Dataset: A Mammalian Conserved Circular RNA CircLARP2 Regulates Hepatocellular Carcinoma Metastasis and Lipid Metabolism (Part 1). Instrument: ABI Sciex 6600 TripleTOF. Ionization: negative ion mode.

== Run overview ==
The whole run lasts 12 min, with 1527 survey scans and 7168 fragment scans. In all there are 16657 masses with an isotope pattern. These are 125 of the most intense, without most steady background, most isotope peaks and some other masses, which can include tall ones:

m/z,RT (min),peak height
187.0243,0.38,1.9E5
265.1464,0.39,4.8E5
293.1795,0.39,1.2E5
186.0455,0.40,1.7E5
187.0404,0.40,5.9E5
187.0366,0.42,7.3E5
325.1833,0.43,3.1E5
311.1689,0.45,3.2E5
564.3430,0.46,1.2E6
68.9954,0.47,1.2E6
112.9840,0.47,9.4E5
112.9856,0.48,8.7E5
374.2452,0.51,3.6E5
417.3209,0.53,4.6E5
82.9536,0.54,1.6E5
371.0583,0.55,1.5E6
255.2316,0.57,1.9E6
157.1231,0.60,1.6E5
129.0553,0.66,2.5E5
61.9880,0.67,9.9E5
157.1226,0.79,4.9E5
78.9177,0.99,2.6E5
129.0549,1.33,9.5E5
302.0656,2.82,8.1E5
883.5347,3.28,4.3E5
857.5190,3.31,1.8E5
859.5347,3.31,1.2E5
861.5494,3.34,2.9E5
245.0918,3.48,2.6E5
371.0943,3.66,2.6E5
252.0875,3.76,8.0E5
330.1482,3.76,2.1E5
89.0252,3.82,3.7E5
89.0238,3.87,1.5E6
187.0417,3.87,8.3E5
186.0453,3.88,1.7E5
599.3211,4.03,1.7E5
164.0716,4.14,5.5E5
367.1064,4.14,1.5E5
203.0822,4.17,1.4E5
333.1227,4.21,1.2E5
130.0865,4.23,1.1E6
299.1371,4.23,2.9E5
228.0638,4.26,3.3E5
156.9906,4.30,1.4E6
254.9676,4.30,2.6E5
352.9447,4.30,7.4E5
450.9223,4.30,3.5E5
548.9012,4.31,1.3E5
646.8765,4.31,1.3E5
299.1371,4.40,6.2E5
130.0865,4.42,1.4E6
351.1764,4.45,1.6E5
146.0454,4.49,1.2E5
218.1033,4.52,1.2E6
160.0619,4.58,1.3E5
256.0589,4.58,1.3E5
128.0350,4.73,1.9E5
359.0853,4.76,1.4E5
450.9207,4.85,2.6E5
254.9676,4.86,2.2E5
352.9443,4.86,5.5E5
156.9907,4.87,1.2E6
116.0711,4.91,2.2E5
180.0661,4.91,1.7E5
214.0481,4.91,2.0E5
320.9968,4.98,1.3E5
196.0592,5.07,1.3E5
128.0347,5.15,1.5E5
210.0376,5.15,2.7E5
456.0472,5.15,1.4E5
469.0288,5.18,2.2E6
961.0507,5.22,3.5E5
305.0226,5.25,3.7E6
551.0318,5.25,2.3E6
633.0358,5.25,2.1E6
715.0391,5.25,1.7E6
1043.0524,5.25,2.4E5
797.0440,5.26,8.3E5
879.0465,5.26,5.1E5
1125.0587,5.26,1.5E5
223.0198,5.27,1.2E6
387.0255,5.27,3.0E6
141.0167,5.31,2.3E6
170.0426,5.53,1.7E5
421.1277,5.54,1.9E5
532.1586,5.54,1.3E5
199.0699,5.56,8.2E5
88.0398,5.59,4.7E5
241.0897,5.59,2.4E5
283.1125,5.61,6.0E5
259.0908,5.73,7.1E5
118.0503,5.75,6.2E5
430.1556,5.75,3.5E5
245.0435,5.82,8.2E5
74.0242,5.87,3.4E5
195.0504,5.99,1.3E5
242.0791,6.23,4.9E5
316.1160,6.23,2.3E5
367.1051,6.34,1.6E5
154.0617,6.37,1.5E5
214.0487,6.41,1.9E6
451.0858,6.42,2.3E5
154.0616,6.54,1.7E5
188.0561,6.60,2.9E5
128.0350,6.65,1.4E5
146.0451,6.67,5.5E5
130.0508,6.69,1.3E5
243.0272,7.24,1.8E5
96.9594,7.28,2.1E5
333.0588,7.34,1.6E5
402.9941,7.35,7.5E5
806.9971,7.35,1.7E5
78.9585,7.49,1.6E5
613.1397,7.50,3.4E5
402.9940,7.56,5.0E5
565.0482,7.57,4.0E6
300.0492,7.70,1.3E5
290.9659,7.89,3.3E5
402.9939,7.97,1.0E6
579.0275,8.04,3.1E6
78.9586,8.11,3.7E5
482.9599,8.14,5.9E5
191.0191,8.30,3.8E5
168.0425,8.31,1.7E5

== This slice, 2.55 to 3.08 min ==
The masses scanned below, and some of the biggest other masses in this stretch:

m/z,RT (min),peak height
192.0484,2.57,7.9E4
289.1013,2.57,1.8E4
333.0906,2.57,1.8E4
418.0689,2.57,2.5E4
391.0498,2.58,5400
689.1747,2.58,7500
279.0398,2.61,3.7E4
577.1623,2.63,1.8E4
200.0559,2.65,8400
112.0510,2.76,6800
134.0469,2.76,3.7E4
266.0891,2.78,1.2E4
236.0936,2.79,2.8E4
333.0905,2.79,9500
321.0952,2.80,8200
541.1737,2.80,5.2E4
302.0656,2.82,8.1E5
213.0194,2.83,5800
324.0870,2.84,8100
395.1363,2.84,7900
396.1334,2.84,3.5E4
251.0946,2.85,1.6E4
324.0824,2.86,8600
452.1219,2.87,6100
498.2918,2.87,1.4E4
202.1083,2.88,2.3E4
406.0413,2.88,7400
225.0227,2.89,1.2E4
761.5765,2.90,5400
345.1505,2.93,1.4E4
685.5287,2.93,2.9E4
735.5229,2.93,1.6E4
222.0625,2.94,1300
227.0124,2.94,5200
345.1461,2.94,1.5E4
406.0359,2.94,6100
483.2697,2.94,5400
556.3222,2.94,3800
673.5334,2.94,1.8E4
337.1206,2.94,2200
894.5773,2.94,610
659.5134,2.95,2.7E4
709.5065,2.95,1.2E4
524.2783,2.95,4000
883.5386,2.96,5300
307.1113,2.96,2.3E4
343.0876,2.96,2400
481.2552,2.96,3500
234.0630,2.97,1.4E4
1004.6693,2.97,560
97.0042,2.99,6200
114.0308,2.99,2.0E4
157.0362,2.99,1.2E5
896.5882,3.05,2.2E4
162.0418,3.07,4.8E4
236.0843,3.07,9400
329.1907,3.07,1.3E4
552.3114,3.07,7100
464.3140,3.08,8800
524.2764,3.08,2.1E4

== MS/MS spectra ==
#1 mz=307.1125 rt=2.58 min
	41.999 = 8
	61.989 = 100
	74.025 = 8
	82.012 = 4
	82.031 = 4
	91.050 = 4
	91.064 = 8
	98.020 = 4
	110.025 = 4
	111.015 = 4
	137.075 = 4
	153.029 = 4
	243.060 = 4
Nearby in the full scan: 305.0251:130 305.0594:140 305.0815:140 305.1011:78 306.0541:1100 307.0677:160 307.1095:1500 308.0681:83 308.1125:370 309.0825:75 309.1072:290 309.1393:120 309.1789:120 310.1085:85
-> Best ion formula, uncertain: C15H19N2O3S-. This scan alone may not settle the call.
Fragment ions: 41.999: CNO-; 74.025: C2H4NO2-; 91.050: C2H7N2O2-; 110.025: C5H4NO2-; 137.075: C4H13N2OS-; 153.029: C6H5N2O3-; 243.060: C13H11N2OS-

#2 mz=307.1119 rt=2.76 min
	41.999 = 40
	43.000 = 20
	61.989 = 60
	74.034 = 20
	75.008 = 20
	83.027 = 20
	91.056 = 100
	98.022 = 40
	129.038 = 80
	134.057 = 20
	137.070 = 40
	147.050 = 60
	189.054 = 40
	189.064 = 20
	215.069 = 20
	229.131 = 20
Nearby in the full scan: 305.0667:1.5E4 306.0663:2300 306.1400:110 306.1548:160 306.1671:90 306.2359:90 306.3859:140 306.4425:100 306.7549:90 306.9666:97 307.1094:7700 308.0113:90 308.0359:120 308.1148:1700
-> The ion is C15H19N2O3S-. This scan alone may not settle the call.
Fragment ions: 41.999: CNO-; 75.008: C2H3O3-; 91.056: C7H7-; 129.038: C6H9OS-; 189.054: C11H9O3-

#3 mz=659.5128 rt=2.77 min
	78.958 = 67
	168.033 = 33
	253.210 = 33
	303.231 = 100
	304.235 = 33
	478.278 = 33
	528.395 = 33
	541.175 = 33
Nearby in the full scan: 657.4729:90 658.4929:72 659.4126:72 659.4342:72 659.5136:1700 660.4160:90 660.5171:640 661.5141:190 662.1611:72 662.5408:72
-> Tentatively the lipid SM 31:1;O2 (C36H73N2O6P, [M-H]-).
Fragment ions: 78.958: O3P-

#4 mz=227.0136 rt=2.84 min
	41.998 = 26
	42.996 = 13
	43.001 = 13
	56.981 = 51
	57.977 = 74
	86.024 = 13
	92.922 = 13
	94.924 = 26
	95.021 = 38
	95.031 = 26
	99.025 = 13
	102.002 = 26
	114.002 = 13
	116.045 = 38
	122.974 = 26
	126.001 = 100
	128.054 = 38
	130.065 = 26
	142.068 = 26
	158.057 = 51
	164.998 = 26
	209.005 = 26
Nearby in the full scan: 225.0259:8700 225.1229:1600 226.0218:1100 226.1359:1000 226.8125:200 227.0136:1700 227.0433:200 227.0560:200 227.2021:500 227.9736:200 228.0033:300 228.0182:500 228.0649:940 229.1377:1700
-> Fragments with one fitting formula: 86.024 C3H4NO2-. Formula: undetermined. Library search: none.

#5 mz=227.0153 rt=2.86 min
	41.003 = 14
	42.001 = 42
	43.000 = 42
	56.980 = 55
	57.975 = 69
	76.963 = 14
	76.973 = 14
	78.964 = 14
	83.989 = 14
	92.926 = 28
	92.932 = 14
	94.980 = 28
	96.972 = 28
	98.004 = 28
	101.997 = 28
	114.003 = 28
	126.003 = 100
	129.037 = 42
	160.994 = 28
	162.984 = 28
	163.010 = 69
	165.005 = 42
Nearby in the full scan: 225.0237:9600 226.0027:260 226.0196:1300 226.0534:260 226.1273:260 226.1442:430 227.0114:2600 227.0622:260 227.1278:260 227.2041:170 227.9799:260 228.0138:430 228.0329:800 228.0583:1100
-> Best ion formula, uncertain: C8H7N2O4S-. This scan alone may not settle the call.

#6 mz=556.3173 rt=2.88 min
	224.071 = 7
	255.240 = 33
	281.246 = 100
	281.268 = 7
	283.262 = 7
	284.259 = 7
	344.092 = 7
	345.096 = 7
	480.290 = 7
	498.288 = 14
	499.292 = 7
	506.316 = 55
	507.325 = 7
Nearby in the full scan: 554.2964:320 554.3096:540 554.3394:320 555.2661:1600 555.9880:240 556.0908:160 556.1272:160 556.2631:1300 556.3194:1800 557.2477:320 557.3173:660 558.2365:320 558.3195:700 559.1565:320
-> Tentatively the lipid LPC 18:1 (C26H52NO7P, [M+Cl]-). This scan alone may not settle the call.
Fragment ions: 281.246: C18H33O2-; 283.262: C18H35O2-; 284.259: C17H34NO2-

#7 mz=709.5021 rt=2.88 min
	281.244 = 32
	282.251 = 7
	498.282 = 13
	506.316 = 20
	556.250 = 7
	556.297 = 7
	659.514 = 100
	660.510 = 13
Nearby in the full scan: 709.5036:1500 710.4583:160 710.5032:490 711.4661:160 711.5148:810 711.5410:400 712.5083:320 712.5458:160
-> Best ion formula, uncertain: C37H75ClN2O6P-. Another ion of the same compound would help confirm this.

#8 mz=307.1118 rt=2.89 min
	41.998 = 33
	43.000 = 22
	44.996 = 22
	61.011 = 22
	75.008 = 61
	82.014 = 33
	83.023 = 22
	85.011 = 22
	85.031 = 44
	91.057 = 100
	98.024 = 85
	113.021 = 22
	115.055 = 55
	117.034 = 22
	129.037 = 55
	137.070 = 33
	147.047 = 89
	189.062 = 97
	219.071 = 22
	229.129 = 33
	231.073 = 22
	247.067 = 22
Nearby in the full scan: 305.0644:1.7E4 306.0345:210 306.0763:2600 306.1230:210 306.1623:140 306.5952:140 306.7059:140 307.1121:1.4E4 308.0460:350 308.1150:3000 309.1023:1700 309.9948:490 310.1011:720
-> The ion is C15H19N2O3S-. This scan alone may not settle the call.
Fragment ions: 41.998: CNO-; 61.011: C2H5S-; 75.008: C2H3O3-; 85.011: C4H5S-; 98.024: C4H4NO2-; 115.055: C9H7-; 117.034: C8H5O-; 129.037: C6H9OS-

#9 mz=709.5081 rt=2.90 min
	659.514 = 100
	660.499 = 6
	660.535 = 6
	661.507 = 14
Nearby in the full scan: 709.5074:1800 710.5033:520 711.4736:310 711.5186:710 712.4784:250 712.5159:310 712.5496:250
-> Best ion formula, uncertain: C37H75ClN2O6P-. Another ion of the same compound would help confirm this.

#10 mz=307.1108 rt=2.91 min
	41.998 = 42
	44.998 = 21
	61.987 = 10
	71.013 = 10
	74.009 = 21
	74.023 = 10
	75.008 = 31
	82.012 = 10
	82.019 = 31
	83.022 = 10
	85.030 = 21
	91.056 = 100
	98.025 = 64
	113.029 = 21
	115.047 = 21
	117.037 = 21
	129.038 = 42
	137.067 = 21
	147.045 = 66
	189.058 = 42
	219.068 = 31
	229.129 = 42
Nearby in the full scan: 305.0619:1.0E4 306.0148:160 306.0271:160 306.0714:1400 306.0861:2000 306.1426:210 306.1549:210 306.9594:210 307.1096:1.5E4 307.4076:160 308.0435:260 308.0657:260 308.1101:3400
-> Best ion formula, uncertain: C15H19N2O3S-. This scan alone may not settle the call.
Fragment ions: 41.998: CNO-; 44.998: CHO2-; 71.013: C3H3O2-; 74.023: C2H4NO2-; 75.008: C2H3O3-; 85.030: C4H5O2-; 91.056: C7H7-; 98.025: C4H4NO2-; 117.037: C5H9OS-; 129.038: C6H9OS-; 147.045: C9H7O2-; 189.058: C8H13O3S-

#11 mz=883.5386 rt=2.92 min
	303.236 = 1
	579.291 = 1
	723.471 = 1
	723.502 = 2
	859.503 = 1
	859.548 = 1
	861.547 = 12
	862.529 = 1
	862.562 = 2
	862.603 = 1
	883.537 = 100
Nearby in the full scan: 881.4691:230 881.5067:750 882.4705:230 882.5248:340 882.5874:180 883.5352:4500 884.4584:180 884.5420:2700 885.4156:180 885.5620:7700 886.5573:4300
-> Best ion formula, uncertain: C47H80O13P-. This scan alone may not settle the call.

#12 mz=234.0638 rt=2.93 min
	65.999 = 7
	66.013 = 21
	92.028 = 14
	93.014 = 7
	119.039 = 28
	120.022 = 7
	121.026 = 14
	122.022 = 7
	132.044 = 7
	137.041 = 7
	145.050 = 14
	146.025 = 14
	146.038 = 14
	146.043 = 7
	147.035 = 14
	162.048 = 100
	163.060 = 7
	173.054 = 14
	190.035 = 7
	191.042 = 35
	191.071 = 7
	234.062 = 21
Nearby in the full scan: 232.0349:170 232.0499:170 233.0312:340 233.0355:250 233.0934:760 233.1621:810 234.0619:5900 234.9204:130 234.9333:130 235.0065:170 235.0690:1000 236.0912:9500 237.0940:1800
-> Best ion formula, uncertain: C9H8N5O3-. Much of the strong signal is not assigned to this ion.

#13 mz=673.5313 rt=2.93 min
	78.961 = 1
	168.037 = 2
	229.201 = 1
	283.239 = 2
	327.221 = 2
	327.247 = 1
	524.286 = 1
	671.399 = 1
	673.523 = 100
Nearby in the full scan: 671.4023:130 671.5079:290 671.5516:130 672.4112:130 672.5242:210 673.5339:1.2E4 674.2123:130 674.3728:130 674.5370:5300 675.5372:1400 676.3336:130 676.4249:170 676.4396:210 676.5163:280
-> Best ion formula, uncertain: C37H74N2O6P-.

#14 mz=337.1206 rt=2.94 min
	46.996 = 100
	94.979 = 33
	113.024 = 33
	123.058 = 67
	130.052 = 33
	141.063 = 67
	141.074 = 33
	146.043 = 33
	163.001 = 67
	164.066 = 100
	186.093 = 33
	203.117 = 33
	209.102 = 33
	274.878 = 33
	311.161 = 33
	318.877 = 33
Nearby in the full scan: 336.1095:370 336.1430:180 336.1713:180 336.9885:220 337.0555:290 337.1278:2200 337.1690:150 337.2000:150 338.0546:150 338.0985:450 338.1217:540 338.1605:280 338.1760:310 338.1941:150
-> Best ion formula, uncertain: C19H17N2O4-. This scan alone may not settle the call. Much of the strong signal is not assigned to this ion.

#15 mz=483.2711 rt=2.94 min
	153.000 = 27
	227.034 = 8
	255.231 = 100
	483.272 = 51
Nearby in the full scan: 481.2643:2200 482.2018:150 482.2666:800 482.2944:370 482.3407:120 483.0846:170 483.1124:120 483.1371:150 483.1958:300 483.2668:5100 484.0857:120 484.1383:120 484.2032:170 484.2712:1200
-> Tentative: LPG 16:0 (C22H45O9P, [M-H]-). Branching and the place of the chain on the backbone are not determined.
Fragment ions: 255.231: C16H31O2-; 483.272: precursor

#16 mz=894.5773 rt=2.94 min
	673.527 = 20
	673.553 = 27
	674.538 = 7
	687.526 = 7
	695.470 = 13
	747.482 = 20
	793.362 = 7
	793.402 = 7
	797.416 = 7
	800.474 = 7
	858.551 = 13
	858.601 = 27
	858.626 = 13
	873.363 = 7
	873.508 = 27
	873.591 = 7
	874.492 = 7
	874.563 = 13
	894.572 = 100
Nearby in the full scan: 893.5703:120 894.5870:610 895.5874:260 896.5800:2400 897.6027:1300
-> Losses from the precursor: HCl to 858.601, 2 H2O to 858.551. Formula: undetermined. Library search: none.

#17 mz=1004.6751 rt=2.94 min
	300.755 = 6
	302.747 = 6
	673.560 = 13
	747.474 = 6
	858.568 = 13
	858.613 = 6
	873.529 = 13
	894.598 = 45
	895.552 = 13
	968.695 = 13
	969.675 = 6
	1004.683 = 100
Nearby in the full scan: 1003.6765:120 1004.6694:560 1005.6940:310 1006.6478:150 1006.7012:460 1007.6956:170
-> Losses from the precursor: HCl to 968.695, C6H10O4 to 858.613. Formula: undetermined. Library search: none.

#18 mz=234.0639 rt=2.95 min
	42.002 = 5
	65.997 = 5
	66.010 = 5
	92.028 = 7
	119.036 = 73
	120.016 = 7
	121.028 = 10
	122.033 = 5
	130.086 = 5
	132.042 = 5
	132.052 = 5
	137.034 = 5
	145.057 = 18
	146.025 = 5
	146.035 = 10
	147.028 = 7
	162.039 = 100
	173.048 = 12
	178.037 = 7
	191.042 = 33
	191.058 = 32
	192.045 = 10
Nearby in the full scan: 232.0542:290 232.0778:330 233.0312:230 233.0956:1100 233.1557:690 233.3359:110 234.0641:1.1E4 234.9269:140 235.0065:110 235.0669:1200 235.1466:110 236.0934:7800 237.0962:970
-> Likely formula C9H9N5O3 ([M-H]-, ion C9H8N5O3-). Much of the strong signal is not assigned to this ion.

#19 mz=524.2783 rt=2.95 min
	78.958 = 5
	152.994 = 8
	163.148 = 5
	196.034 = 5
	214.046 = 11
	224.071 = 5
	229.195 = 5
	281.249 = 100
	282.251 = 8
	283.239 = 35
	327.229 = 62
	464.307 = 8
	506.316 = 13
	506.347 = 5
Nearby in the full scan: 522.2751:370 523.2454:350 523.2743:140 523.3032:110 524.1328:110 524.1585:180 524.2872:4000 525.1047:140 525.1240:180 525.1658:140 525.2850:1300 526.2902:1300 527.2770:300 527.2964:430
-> [M-H]- of LPE 22:6, C27H44NO7P (rule-based lipid annotation).
Fragment ions: 78.958: O3P-; 152.994: C3H6O5P-; 163.148: C12H19-; 224.071: C14H10NO2-; 229.195: C17H25-; 281.249: C18H33O2-; 327.229: C15H36O5P-

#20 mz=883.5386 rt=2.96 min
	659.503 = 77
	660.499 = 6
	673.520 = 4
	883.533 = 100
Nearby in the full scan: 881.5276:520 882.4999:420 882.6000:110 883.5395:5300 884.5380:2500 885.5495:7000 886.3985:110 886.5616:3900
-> Likely formula C47H81O13P ([M-H]-, ion C47H80O13P-). This scan alone may not settle the call.

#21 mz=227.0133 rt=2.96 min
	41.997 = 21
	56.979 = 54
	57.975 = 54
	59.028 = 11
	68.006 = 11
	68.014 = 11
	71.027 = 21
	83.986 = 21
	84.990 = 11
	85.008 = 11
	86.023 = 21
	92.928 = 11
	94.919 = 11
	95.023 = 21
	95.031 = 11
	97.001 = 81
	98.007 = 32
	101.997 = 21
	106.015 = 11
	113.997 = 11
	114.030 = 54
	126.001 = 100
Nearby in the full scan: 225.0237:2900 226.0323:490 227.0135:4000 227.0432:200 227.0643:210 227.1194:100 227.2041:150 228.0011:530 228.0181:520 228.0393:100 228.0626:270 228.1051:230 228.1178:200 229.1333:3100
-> The ion is C8H7N2O4S-. This scan alone may not settle the call. Much of the strong signal is not assigned to this ion.

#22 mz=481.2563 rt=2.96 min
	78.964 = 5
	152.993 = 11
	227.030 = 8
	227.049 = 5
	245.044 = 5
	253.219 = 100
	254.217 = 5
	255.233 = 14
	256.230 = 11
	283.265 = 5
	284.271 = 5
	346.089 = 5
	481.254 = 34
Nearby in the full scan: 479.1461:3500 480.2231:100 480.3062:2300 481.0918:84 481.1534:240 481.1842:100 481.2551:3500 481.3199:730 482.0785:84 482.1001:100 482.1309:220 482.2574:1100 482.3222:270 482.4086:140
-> Tentatively the lipid LPG 16:1 (C22H43O9P, [M-H]-).
Fragment ions: 253.219: C16H29O2-; 255.233: C16H31O2-; 283.265: C18H35O2-; 481.254: precursor

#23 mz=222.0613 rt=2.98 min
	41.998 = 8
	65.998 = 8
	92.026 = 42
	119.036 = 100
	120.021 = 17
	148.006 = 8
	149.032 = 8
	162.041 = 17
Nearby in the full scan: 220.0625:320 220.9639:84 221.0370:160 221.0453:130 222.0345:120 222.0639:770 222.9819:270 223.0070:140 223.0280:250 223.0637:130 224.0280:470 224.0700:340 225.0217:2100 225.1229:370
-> Losses from the precursor: C2H4O2 to 162.041. Candidate ion formulas, none certain: C7H12NO7- 0.54. Under C7H12NO7-: assigned ions: 162.041 C5H8NO5-, 119.036 C4H7O4-, 65.998 C3NO-, 41.998 CNO-. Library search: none.

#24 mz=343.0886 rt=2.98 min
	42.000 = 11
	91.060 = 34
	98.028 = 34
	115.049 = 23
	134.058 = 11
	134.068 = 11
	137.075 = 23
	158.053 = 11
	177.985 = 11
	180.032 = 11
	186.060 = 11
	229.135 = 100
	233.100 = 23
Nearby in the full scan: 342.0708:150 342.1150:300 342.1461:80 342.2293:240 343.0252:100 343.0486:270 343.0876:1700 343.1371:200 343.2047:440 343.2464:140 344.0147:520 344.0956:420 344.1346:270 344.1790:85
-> Tentatively benzylpenilloic acid, CC1(C)SC(CNC(=O)Cc2ccccc2)NC1C(=O)O (C15H20N2O3S, [M+Cl]-). Another ion of the same compound would help confirm this.
Fragment ions: 42.000: CNO-; 91.060: C4H11S-; 137.075: C4H13N2OS-; 186.060: C8H12NO2S-; 229.135: C14H17N2O-; 233.100: C14H17OS-

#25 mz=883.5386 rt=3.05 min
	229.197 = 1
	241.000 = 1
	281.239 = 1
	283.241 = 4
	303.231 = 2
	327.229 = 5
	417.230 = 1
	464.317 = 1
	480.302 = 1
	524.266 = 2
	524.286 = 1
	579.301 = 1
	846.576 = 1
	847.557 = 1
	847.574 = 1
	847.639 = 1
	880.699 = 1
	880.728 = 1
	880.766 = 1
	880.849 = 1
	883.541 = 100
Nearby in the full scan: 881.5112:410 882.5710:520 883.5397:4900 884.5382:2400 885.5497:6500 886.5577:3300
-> Likely the lipid PI 38:5 (C47H81O13P, [M-H]-). This scan alone may not settle the call.
Fragment ions: 229.197: C17H25-; 241.000: C9H5O8-; 283.241: C21H31-; 303.231: C20H31O2-; 327.229: C15H36O5P-; 883.541: precursor

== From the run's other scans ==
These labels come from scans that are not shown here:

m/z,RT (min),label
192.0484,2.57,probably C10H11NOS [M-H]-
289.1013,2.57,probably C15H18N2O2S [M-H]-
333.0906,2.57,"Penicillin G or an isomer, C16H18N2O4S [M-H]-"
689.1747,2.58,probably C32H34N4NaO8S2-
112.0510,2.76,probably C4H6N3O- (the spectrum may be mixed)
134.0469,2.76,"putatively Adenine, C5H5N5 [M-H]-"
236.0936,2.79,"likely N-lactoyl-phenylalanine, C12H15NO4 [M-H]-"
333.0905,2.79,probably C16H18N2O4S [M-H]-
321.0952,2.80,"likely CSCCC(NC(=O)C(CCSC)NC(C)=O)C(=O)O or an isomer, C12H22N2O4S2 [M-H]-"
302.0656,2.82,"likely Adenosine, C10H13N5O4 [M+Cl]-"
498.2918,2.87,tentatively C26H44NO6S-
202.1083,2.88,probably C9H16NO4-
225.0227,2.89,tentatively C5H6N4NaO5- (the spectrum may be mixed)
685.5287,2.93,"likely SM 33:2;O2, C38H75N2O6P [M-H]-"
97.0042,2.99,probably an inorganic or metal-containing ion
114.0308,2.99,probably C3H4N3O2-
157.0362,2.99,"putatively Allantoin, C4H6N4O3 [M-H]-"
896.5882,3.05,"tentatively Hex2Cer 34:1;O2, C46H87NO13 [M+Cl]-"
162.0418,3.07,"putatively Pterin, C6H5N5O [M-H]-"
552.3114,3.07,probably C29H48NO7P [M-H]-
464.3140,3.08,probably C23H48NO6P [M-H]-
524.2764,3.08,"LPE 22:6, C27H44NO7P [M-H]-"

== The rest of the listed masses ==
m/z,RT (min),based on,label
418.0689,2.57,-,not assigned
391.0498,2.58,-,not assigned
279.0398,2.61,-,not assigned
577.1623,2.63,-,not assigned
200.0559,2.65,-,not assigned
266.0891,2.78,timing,probably [M-H]- of the molecule that gives 302.0656 (likely Adenosine)
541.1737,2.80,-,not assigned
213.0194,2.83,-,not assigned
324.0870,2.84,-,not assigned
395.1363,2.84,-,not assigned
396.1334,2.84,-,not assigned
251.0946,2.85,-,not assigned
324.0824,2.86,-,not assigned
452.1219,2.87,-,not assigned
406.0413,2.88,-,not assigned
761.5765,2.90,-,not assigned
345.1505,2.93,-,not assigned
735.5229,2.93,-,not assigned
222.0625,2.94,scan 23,not assigned
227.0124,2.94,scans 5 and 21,tentatively C8H7N2O4S-
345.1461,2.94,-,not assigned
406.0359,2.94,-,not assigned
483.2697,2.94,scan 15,"tentatively LPG 16:0 or an isomer, C22H45O9P [M-H]-"
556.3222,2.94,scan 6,"tentatively LPC 18:1, C26H52NO7P [M+Cl]-"
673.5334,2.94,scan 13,tentatively C37H74N2O6P-
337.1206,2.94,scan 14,tentatively C19H17N2O4- (the spectrum may be mixed)
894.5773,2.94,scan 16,not assigned
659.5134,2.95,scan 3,"tentatively SM 31:1;O2, C36H73N2O6P [M-H]-"
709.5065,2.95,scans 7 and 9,tentatively C37H75ClN2O6P-
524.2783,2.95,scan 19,"LPE 22:6, C27H44NO7P [M-H]-"
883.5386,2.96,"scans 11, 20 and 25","likely PI 38:5, C47H81O13P [M-H]-"
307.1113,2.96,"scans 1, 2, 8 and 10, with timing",probably [M-H]- of the molecule that gives 343.0876 (tentatively benzylpenilloic acid)
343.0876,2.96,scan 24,"tentatively benzylpenilloic acid, C15H20N2O3S [M+Cl]-"
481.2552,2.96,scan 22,"tentatively LPG 16:1, C22H43O9P [M-H]-"
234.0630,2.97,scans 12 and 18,probably C9H9N5O3 [M-H]- (the spectrum may be mixed)
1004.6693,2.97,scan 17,not assigned
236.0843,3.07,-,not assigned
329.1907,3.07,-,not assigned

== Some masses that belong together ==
- At 2.82 min, 2 masses probably come from one molecule, likely Adenosine (C10H13N5O4): 302.0656 [M+Cl]- and 266.0891 [M-H]-.
- At 2.96 min, 2 masses probably come from one molecule, tentatively benzylpenilloic acid (C15H20N2O3S): 343.0876 [M+Cl]- and 307.1113 [M-H]-.